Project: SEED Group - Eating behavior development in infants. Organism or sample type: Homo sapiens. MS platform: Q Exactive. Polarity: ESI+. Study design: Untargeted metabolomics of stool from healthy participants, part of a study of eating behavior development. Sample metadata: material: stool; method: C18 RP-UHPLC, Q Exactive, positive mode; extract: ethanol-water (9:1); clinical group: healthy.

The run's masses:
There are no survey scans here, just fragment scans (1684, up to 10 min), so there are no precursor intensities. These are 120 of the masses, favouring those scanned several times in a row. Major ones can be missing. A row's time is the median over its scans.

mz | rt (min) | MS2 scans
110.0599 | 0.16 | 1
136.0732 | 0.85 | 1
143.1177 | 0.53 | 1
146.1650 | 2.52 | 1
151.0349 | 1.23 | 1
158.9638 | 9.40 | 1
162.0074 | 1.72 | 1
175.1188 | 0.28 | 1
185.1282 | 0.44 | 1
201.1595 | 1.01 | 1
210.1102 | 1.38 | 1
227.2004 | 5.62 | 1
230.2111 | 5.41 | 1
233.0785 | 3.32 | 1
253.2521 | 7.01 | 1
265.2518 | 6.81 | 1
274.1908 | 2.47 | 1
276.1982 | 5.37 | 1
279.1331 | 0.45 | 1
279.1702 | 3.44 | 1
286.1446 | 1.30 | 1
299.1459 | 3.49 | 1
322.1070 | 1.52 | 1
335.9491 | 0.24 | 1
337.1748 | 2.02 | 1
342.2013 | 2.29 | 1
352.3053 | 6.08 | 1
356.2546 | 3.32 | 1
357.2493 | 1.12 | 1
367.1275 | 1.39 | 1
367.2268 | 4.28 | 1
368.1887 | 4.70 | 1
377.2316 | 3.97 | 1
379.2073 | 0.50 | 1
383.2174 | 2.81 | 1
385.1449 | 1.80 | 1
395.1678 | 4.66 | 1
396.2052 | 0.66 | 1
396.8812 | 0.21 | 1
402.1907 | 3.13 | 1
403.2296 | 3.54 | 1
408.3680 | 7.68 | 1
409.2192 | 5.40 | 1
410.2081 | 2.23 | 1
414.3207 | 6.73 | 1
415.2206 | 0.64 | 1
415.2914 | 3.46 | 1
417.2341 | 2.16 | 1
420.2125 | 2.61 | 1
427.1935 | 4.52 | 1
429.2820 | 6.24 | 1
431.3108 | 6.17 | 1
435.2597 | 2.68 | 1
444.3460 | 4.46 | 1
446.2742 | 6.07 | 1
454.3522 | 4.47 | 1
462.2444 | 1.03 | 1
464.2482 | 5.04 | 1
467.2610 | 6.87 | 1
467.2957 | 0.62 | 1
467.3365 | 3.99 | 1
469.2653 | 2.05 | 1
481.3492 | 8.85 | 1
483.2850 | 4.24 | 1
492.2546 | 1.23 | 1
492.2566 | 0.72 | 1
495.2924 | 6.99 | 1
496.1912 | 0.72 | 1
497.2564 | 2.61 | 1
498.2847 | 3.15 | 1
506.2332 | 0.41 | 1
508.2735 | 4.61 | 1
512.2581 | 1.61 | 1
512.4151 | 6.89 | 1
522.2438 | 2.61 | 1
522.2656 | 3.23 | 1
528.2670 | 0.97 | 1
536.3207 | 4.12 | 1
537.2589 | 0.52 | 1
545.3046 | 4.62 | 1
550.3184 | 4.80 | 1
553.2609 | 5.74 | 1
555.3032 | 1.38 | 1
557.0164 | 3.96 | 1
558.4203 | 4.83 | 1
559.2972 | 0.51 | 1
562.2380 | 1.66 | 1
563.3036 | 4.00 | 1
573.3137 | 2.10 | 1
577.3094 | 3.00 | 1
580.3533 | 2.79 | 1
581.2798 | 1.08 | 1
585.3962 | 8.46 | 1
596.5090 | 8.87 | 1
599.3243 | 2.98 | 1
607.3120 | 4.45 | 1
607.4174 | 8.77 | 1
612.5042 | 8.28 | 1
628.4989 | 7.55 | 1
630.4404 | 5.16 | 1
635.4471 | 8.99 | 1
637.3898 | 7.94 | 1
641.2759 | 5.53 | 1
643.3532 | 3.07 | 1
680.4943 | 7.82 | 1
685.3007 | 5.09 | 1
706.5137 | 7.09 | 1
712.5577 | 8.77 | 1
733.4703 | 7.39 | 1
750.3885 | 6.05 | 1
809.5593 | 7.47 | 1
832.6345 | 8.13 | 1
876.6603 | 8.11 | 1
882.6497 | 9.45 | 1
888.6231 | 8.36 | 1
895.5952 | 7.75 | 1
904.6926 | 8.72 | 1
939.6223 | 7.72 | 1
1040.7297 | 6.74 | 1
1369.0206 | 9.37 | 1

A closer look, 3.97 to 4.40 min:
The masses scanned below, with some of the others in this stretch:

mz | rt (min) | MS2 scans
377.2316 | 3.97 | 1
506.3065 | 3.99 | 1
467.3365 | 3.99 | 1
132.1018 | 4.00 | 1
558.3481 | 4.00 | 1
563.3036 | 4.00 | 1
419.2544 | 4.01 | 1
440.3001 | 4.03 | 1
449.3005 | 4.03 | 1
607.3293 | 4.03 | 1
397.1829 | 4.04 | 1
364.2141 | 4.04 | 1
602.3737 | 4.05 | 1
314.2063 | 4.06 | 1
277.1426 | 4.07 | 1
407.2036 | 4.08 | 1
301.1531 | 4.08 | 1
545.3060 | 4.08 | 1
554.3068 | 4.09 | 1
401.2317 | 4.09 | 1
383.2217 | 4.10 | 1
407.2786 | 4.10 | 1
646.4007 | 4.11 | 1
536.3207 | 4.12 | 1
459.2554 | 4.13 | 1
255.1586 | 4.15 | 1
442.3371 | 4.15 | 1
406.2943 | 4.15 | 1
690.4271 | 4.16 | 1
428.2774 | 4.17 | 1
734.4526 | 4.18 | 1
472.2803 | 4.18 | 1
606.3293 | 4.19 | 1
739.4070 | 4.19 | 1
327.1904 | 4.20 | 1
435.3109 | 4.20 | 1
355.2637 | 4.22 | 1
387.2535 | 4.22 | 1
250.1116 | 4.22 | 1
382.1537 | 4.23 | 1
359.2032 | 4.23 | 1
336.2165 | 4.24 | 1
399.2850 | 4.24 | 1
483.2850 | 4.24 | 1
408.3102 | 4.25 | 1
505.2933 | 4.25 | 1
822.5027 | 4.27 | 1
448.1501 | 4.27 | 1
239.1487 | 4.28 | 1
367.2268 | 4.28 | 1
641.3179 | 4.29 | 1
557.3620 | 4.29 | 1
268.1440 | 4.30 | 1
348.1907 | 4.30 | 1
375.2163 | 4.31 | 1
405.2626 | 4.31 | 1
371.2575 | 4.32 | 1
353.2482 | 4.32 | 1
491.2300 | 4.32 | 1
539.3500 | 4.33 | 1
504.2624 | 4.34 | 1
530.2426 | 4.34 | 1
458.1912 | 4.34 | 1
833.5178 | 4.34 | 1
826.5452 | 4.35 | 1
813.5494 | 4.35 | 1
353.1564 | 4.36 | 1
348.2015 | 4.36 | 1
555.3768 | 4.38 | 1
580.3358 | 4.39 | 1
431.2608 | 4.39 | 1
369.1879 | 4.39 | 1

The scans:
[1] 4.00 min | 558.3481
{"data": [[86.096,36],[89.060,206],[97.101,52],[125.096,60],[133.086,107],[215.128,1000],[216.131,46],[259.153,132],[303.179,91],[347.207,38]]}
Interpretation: Ion C25H52NO12+, likely [M+NH4]+ of C25H48O12; structure open. (p = 0.99).
Structure candidates for C25H48O12 [M+NH4]+, most likely first: O=C(O)CCCCCCCC(=O)OCCOCCOCCOCCOCCOCCOCCOCCO (in silico), p=0.13; O=C(CCCCCCCC(=O)OCCOCCOCCOCCO)OCCOCCOCCOCCO (in silico), p=0.09; none of these, p=0.78
Peak assignments: m/z 89.060 C4H9O2+; m/z 97.101 C7H13+; m/z 125.096 C8H13O+; m/z 215.128 C11H19O4+; m/z 259.153 C13H23O5+; m/z 303.179 C15H27O6+

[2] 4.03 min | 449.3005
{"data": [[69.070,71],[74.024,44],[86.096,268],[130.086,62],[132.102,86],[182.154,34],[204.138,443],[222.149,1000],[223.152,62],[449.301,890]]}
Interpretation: Best ion formula, uncertain: C25H41N2O5+. (p = 0.51).
Peak assignments: m/z 69.070 C5H9+; m/z 74.024 C2H4NO2+; m/z 86.096 C5H12N+; m/z 130.086 C6H12NO2+; m/z 132.102 C6H14NO2+; m/z 204.138 C13H18NO+; m/z 222.149 C13H20NO2+; m/z 449.301 precursor

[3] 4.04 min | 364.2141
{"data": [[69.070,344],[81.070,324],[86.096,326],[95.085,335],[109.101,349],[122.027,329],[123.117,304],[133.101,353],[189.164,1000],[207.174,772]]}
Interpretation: Ion C17H34NO5S+, likely [M+H]+ of C17H33NO5S; structure open. (p = 0.95). Likely class: Carboxylic acids and derivatives.
Peak assignments: m/z 69.070 C5H9+; m/z 81.070 C6H9+; m/z 86.096 C5H12N+; m/z 95.085 C7H11+; m/z 109.101 C8H13+; m/z 122.027 C3H8NO2S+; m/z 123.117 C9H15+; m/z 189.164 C14H21+; m/z 207.174 C14H23O+

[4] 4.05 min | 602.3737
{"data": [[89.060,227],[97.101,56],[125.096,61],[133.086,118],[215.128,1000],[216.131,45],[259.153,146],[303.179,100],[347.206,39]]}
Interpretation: Ion C27H56NO13+, likely [M+NH4]+ of C27H52O13; structure open. (p = 0.98).
Structure candidates for C27H52O13 [M+NH4]+, most likely first: O=C(O)CCCCCCCC(=O)OCCOCCOCCOCCOCCOCCOCCOCCOCCO (in silico), p=0.15; O=C(CCCCCCCC(=O)OCCOCCOCCOCCOCCO)OCCOCCOCCOCCO (in silico), p=0.07; none of these, p=0.78
Peak assignments: m/z 89.060 C4H9O2+; m/z 97.101 C7H13+; m/z 125.096 C8H13O+; m/z 215.128 C11H19O4+; m/z 259.153 C13H23O5+; m/z 303.179 C15H27O6+

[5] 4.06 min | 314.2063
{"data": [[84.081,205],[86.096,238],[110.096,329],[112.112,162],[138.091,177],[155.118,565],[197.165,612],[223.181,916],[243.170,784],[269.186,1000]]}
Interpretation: Ion C15H28N3O4+, likely [M+H]+ of C15H27N3O4; structure open. (p = 0.81). Likely class: Carboxylic acids and derivatives.
Peak assignments: m/z 84.081 C5H10N+; m/z 86.096 C5H12N+; m/z 110.096 C7H12N+; m/z 112.112 C7H14N+; m/z 138.091 C8H12NO+; m/z 155.118 C8H15N2O+; m/z 197.165 C11H21N2O+; m/z 223.181 C13H23N2O+; m/z 243.170 C12H23N2O3+; m/z 269.186 C14H25N2O3+

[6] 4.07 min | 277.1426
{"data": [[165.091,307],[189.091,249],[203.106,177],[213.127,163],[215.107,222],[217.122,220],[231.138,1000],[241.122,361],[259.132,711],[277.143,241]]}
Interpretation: Ion C16H21O4+, likely [M+H]+ of C16H20O4; structure open. (p = 0.85).
Structure candidates, most likely first: CC1=C(C)C(=O)C(CCC2(C)CCC(=O)O2)=C(C)C1=O as [M+H]+, p=0.21; CC(=CCC1=C(C)C(=O)C(C)=C(C)C1=O)CCC(=O)O as [M+H]+, p=0.16; Tocopheronic acid, CC1=C(C)C(=O)C(CCC(C)(O)CCC(=O)O)=C(C)C1=O as [M+H-H2O]+, p=0.07; none of these, p=0.56
Peak assignments: m/z 165.091 C10H13O2+; m/z 189.091 C12H13O2+; m/z 203.106 C13H15O2+; m/z 213.127 C15H17O+; m/z 215.107 C14H15O2+; m/z 217.122 C14H17O2+; m/z 231.138 C15H19O2+; m/z 241.122 C16H17O2+; m/z 259.132 C16H19O3+; m/z 277.143 precursor

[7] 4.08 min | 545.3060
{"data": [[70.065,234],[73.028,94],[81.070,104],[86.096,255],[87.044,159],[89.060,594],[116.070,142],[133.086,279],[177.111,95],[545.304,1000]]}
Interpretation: Best ion formula, uncertain: C22H41N8O8+. The call may need more than this one scan. (p = 0.62).
Peak assignments: m/z 70.065 C4H8N+; m/z 73.028 C3H5O2+; m/z 81.070 C6H9+; m/z 86.096 C5H12N+; m/z 87.044 C4H7O2+; m/z 89.060 C4H9O2+; m/z 116.070 C5H10NO2+; m/z 545.304 precursor

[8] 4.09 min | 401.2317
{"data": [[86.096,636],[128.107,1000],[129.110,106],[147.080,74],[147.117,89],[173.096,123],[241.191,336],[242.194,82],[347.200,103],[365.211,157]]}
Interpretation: Precursor loses 2 H2O to 365.211, 3 H2O to 347.200. Small ions: 147.117 C11H15+, 86.096 C5H12N+. Possible markers: 86.096 (leucine or isoleucine immonium).

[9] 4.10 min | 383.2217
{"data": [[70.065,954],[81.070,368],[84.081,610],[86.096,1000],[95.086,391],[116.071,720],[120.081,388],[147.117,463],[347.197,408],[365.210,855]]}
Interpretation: Precursor loses H2O to 365.210. Small ions: 147.117 C11H15+, 120.081 C8H10N+, 116.071 C5H10NO2+, 95.086 C7H11+, 86.096 C5H12N+, 84.081 C5H10N+, 81.070 C6H9+, 70.065 C4H8N+. Possible markers: 120.081 (phenylalanine immonium), 86.096 (leucine or isoleucine immonium), 84.081 (lysine or pipecolate immonium).

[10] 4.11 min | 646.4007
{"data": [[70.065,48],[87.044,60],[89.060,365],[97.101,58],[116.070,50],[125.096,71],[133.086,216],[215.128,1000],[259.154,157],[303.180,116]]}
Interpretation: Ion C29H60NO14+, likely [M+NH4]+ of C29H56O14; structure open. (p = 0.96).
Structure candidates for C29H56O14 [M+NH4]+, most likely first: O=C(O)CCCCCCCC(=O)OCCOCCOCCOCCOCCOCCOCCOCCOCCOCCO (in silico), p=0.16; none of these, p=0.84
Peak assignments: m/z 87.044 C4H7O2+; m/z 89.060 C4H9O2+; m/z 97.101 C7H13+; m/z 125.096 C8H13O+; m/z 215.128 C11H19O4+; m/z 259.154 C13H23O5+; m/z 303.180 C15H27O6+

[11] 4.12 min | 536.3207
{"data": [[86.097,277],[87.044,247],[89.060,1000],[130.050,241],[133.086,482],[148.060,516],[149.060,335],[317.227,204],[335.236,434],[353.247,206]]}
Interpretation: Ion C29H46NO8+, likely [M+H]+ of C29H45NO8; structure open. (p = 0.91). Likely class: Steroids and steroid derivatives.
Peak assignments: m/z 86.097 C5H12N+; m/z 87.044 C4H7O2+; m/z 130.050 C5H8NO3+; m/z 148.060 C5H10NO4+; m/z 149.060 C9H9O2+; m/z 353.247 C24H33O2+

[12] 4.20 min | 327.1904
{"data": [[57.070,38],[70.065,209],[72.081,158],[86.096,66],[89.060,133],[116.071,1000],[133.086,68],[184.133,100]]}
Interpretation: Ion C16H27N2O5+, likely [M+H]+ of C16H26N2O5; structure open. (p = 0.97). Likely class: Carboxylic acids and derivatives.
Peak assignments: m/z 70.065 C4H8N+; m/z 72.081 C4H10N+; m/z 86.096 C5H12N+; m/z 89.060 C4H9O2+; m/z 116.071 C5H10NO2+; m/z 184.133 C10H18NO2+

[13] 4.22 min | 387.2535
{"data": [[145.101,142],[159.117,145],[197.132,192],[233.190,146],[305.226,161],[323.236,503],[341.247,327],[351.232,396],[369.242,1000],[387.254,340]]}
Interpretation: The ion is C24H35O4+. (p = 1.00). Likely class: Steroids and steroid derivatives.
Peak assignments: m/z 145.101 C11H13+; m/z 159.117 C12H15+; m/z 197.132 C15H17+; m/z 233.190 C16H25O+; m/z 305.226 C23H29+; m/z 323.236 C23H31O+; m/z 341.247 C23H33O2+; m/z 351.232 C24H31O2+; m/z 369.242 C24H33O3+; m/z 387.254 precursor

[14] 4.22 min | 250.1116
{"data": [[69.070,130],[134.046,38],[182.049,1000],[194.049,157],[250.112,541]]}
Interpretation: The ion is C11H16N5S+. (p = 1.00).
Peak assignments: m/z 69.070 C5H9+; m/z 182.049 C6H8N5S+; m/z 194.049 C7H8N5S+; m/z 250.112 precursor

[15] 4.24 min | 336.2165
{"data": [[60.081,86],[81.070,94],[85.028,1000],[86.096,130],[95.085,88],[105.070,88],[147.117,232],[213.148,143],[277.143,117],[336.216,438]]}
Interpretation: The ion is C19H30NO4+. (p = 1.00). Likely class: Fatty Acyls.
Peak assignments: m/z 60.081 C3H10N+; m/z 81.070 C6H9+; m/z 85.028 C4H5O2+; m/z 86.096 C5H12N+; m/z 95.085 C7H11+; m/z 105.070 C8H9+; m/z 147.117 C11H15+; m/z 213.148 C12H21O3+; m/z 277.143 C16H21O4+; m/z 336.216 precursor

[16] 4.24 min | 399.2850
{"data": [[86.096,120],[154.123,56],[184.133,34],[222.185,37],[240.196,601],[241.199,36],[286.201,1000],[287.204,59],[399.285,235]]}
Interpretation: Best ion formula, uncertain: C21H39N2O5+. (p = 0.57).
Peak assignments: m/z 86.096 C5H12N+; m/z 154.123 C9H16NO+; m/z 240.196 C14H26NO2+; m/z 286.201 C15H28NO4+; m/z 399.285 precursor

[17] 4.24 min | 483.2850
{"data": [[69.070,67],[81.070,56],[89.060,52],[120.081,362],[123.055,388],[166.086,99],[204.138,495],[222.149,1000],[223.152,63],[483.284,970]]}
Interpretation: The ion is C28H39N2O5+. (p = 0.97).
Peak assignments: m/z 69.070 C5H9+; m/z 81.070 C6H9+; m/z 120.081 C8H10N+; m/z 123.055 C6H7N2O+; m/z 166.086 C9H12NO2+; m/z 204.138 C13H18NO+; m/z 222.149 C13H20NO2+; m/z 483.284 precursor

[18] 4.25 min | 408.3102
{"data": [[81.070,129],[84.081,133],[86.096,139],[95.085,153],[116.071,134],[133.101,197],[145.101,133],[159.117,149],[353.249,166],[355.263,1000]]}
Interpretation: The ion is C24H42NO4+. (p = 1.00). Likely class: Steroids and steroid derivatives.
Peak assignments: m/z 81.070 C6H9+; m/z 95.085 C7H11+; m/z 145.101 C11H13+; m/z 159.117 C12H15+; m/z 355.263 C24H35O2+

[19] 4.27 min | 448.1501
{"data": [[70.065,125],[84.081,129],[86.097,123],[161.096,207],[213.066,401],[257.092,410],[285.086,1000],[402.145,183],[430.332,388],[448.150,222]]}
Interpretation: Candidate ion formulas, none certain: C24H22N3O6+ 0.80. The first would be C24H21N3O6 as [M+H]+. Under C24H22N3O6+: assigned product ions: 402.145 C23H20N3O4+, 285.086 C15H13N2O4+, 257.092 C14H13N2O3+, 213.066 C12H9N2O2+, 161.096 C11H13O+, 86.097 C5H12N+, 84.081 C5H10N+, 70.065 C4H8N+. Precursor loses CH2O2 to 402.145.

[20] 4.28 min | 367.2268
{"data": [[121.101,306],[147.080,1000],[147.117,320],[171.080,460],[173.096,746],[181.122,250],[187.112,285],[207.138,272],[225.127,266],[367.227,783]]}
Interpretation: The ion is C24H31O3+. (p = 0.99). Likely class: Steroids and steroid derivatives.
Peak assignments: m/z 121.101 C9H13+; m/z 147.080 C10H11O+; m/z 147.117 C11H15+; m/z 171.080 C12H11O+; m/z 173.096 C12H13O+; m/z 181.122 C11H17O2+; m/z 187.112 C13H15O+; m/z 207.138 C13H19O2+; m/z 225.127 C16H17O+; m/z 367.227 precursor

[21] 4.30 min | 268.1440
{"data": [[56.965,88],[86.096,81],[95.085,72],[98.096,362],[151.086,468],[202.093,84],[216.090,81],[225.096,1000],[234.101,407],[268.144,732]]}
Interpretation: Small ions: 98.096 C6H12N+, 95.085 C7H11+, 86.096 C5H12N+.

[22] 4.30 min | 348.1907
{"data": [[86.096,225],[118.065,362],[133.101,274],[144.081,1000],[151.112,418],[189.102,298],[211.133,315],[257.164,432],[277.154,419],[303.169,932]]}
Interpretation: Best ion formula, uncertain: C18H26N3O4+. This scan alone may not settle the call. (p = 0.66).
Peak assignments: m/z 86.096 C5H12N+; m/z 118.065 C8H8N+; m/z 144.081 C10H10N+; m/z 151.112 C10H15O+; m/z 189.102 C11H13N2O+; m/z 211.133 C12H19O3+; m/z 257.164 C16H21N2O+; m/z 277.154 C15H21N2O3+; m/z 303.169 C17H23N2O3+

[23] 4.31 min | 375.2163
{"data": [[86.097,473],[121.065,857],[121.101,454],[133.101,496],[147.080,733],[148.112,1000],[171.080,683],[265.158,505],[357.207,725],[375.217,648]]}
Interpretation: Candidate ion formulas, none certain: C23H27N4O+ 0.49. Precursor loses H2O to 357.207. Small ions: 148.112 C10H14N+, 121.101 C9H13+, 121.065 C8H9O+, 86.097 C5H12N+. Possible markers: 86.097 (leucine or isoleucine immonium).

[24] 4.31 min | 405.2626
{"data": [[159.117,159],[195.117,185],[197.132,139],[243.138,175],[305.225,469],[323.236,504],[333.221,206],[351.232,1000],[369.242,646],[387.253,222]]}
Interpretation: 3a-7,12-diketo-cholanic-acid, C24H36O5, [M+H]+, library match (level 2). SMILES CC(CCC(=O)O)C1CCC2C3C(=O)CC4CC(O)CCC4(C)C3CC(=O)C12C. (Lipids and lipid-like molecules / Steroids and steroid derivatives).
Peak assignments: m/z 159.117 C12H15+; m/z 195.117 C15H15+; m/z 197.132 C15H17+; m/z 243.138 C16H19O2+; m/z 305.225 C23H29+; m/z 323.236 C23H31O+; m/z 351.232 C24H31O2+; m/z 369.242 C24H33O3+; m/z 387.253 C24H35O4+

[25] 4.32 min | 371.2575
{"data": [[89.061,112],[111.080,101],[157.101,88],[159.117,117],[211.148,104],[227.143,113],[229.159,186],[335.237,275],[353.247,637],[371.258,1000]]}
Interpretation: The ion is C24H35O3+. (p = 1.00). Likely class: Steroids and steroid derivatives.
Peak assignments: m/z 111.080 C7H11O+; m/z 157.101 C12H13+; m/z 159.117 C12H15+; m/z 211.148 C16H19+; m/z 227.143 C16H19O+; m/z 229.159 C16H21O+; m/z 335.237 C24H31O+; m/z 353.247 C24H33O2+; m/z 371.258 precursor

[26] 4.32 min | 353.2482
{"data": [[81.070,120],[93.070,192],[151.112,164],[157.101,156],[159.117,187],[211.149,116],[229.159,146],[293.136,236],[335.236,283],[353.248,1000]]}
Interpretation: Small ions: 159.117 C12H15+, 157.101 C12H13+, 151.112 C10H15O+, 93.070 C7H9+, 81.070 C6H9+.

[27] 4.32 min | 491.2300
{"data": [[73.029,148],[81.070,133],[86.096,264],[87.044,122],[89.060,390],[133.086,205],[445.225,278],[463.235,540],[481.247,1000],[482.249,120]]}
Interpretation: Precursor loses CO to 463.235, CH2O2 to 445.225. Small ions: 89.060 C4H9O2+, 87.044 C4H7O2+, 86.096 C5H12N+, 81.070 C6H9+, 73.029 C3H5O2+. Possible markers: 89.060 (polyethylene glycol unit), 86.096 (leucine or isoleucine immonium).

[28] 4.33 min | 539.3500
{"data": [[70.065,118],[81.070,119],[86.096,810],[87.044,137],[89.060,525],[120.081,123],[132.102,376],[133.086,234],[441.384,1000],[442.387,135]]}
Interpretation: Small ions: 132.102 C6H14NO2+, 120.081 C8H10N+, 89.060 C4H9O2+, 87.044 C4H7O2+, 86.096 C5H12N+, 81.070 C6H9+, 70.065 C4H8N+. Possible markers: 89.060 (polyethylene glycol unit), 86.096 (leucine or isoleucine immonium).

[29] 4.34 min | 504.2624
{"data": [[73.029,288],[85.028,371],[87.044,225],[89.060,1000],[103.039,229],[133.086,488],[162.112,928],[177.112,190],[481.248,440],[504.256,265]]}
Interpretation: Candidate ion formulas, none certain: C24H42NO8S+ 0.29. Small ions: 162.112 C7H16NO3+, 103.039 C4H7O3+, 89.060 C4H9O2+, 87.044 C4H7O2+, 85.028 C4H5O2+, 73.029 C3H5O2+. Possible markers: 89.060 (polyethylene glycol unit).

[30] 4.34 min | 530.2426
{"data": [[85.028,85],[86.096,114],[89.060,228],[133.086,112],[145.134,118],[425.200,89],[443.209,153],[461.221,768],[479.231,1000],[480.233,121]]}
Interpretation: Candidate ion formulas, none certain: C25H40NO9S+ 0.22. Small ions: 145.134 C7H17N2O+, 89.060 C4H9O2+, 86.096 C5H12N+, 85.028 C4H5O2+. Possible markers: 89.060 (polyethylene glycol unit).

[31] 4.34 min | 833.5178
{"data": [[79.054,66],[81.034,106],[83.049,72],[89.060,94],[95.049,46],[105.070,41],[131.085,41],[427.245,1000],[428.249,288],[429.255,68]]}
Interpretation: Small ions: 89.060 C4H9O2+, 83.049 C5H7O+, 81.034 C5H5O+, 79.054 C6H7+.

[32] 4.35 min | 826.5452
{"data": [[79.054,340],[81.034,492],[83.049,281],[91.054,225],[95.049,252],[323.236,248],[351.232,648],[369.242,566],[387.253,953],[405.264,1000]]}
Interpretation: Appears at about the same time as scan 24, and together they fit one molecule, C24H36O5, as [M+H]+ there and [2M+NH4]+ here. [2M+NH4]+ of C24H36O5; a weak lead is 3a-7,12-diketo-cholanic-acid, CC(CCC(=O)O)C1CCC2C3C(=O)CC4CC(O)CCC4(C)C3CC(=O)C12C or something close to it. (p = 0.56). Likely class: Steroids and steroid derivatives. This ion alone may not settle the call.
Peak assignments: m/z 79.054 C6H7+; m/z 81.034 C5H5O+; m/z 83.049 C5H7O+; m/z 91.054 C7H7+; m/z 95.049 C6H7O+; m/z 323.236 C23H31O+; m/z 351.232 C24H31O2+; m/z 369.242 C24H33O3+; m/z 387.253 C24H35O4+; m/z 405.264 C24H37O5+

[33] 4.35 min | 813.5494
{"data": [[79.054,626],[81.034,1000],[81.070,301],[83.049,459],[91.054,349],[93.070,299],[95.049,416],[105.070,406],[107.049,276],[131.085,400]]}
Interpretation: The ion is C48H77O10+. This scan alone may not settle the call. (p = 0.96).
Peak assignments: m/z 79.054 C6H7+; m/z 81.034 C5H5O+; m/z 81.070 C6H9+; m/z 83.049 C5H7O+; m/z 91.054 C7H7+; m/z 93.070 C7H9+; m/z 95.049 C6H7O+; m/z 105.070 C8H9+; m/z 107.049 C7H7O+; m/z 131.085 C10H11+

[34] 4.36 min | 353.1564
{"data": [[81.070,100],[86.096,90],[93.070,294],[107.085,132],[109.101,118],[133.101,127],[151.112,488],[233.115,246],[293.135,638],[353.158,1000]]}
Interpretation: Precursor loses C2H4O2 to 293.135. Small ions: 151.112 C10H15O+, 109.101 C8H13+, 107.085 C8H11+, 93.070 C7H9+, 86.096 C5H12N+, 81.070 C6H9+.

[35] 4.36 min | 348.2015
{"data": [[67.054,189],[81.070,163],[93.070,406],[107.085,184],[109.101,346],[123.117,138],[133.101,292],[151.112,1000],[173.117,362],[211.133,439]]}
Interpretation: Ion C16H30NO7+, likely [M+NH4]+ of C16H26O7; structure open. (p = 0.90).
Peak assignments: m/z 67.054 C5H7+; m/z 81.070 C6H9+; m/z 93.070 C7H9+; m/z 107.085 C8H11+; m/z 109.101 C8H13+; m/z 123.117 C9H15+; m/z 151.112 C10H15O+; m/z 173.117 C9H17O3+; m/z 211.133 C12H19O3+

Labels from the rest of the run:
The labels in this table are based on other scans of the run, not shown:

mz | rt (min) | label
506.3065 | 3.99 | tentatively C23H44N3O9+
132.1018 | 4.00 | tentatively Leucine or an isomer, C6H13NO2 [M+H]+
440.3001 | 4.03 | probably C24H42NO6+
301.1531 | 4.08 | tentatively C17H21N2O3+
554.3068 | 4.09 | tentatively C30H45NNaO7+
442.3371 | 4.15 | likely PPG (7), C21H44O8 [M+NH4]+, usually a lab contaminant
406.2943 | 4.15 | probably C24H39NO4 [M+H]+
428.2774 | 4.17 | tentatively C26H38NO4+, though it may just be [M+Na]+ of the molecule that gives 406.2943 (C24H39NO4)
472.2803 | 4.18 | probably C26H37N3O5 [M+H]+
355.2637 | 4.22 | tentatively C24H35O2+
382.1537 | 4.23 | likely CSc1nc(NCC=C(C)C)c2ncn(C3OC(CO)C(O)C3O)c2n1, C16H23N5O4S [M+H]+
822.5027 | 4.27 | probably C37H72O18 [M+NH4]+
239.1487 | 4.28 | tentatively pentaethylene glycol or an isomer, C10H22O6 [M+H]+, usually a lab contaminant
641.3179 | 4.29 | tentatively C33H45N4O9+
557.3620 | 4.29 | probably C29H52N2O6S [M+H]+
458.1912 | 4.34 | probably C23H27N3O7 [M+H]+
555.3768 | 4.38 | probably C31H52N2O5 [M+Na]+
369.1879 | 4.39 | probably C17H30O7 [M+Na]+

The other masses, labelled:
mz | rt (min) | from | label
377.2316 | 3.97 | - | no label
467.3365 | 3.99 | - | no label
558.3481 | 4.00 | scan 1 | probably C25H48O12 [M+NH4]+, in a PEG-type series, so probably a contaminant
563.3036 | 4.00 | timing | probably [M+Na]+ of the molecule that gives 558.3481 (C25H48O12), in a PEG-type series, so probably a contaminant
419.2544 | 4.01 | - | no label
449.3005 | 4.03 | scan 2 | tentatively C25H41N2O5+
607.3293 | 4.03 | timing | probably [M+Na]+ of the molecule that gives 602.3737 (C27H52O13), in a PEG-type series, so probably a contaminant
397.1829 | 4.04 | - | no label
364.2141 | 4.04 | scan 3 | probably C17H33NO5S [M+H]+
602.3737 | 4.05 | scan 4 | probably C27H52O13 [M+NH4]+, in a PEG-type series, so probably a contaminant
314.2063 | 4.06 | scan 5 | probably C15H27N3O4 [M+H]+
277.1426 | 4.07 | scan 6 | probably C16H20O4 [M+H]+
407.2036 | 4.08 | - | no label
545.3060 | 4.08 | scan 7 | tentatively C22H41N8O8+
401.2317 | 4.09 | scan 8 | no label
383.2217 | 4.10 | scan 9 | no label
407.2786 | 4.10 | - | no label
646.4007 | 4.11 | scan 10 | probably C29H56O14 [M+NH4]+, in a PEG-type series, so probably a contaminant
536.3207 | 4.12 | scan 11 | probably C29H45NO8 [M+H]+
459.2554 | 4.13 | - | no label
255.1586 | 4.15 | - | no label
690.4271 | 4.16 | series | likely a PEG-type polymer or detergent, one of a series 44.026 Da apart in neutral mass
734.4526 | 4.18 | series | likely a PEG-type polymer or detergent, one of a series 44.026 Da apart in neutral mass
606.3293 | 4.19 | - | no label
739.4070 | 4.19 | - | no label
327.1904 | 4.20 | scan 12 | probably C16H26N2O5 [M+H]+
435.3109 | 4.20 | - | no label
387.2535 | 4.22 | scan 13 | C24H35O4+
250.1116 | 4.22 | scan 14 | C11H16N5S+
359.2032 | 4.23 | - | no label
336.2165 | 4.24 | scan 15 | C19H30NO4+
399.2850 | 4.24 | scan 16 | tentatively C21H39N2O5+
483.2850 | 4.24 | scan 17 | C28H39N2O5+
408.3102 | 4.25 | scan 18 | C24H42NO4+
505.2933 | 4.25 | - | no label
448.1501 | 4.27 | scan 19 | no label
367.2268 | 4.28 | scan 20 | C24H31O3+
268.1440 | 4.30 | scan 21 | no label
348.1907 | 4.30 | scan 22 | tentatively C18H26N3O4+
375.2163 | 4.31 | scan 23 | no label
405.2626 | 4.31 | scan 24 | putatively 3a-7,12-diketo-cholanic-acid, C24H36O5 [M+H]+
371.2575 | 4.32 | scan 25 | C24H35O3+
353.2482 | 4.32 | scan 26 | no label
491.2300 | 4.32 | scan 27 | no label
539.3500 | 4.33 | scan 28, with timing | probably [M+H-H2O]+ of the molecule that gives 557.3620 (C29H52N2O6S)
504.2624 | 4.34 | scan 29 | no label
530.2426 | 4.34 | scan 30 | no label
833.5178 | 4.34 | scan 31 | no label
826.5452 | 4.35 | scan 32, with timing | probably [2M+NH4]+ of the molecule that gives 405.2626 (putatively 3a-7,12-diketo-cholanic-acid)
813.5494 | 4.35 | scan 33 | probably C48H77O10+
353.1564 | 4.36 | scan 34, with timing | probably [M+Na]+ of the molecule that gives 348.2015 (C16H26O7)
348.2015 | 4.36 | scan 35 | probably C16H26O7 [M+NH4]+
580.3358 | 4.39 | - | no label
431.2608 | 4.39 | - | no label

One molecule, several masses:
- At 4.00 min, 2 masses probably come from one molecule, C25H48O12, in a PEG-type series, so probably a contaminant: 558.3481 [M+NH4]+ and 563.3036 [M+Na]+.
- At 4.05 min, 2 masses probably come from one molecule, C27H52O13, in a PEG-type series, so probably a contaminant: 602.3737 [M+NH4]+ and 607.3293 [M+Na]+.
- At 4.29 min, 2 masses probably come from one molecule, C29H52N2O6S: 557.3620 [M+H]+ and 539.3500 [M+H-H2O]+.
- At 4.31 min, 2 masses probably come from one molecule, putatively 3a-7,12-diketo-cholanic-acid (C24H36O5): 405.2626 [M+H]+ and 826.5452 [2M+NH4]+.
- At 4.36 min, 2 masses probably come from one molecule, C16H26O7: 348.2015 [M+NH4]+ and 353.1564 [M+Na]+.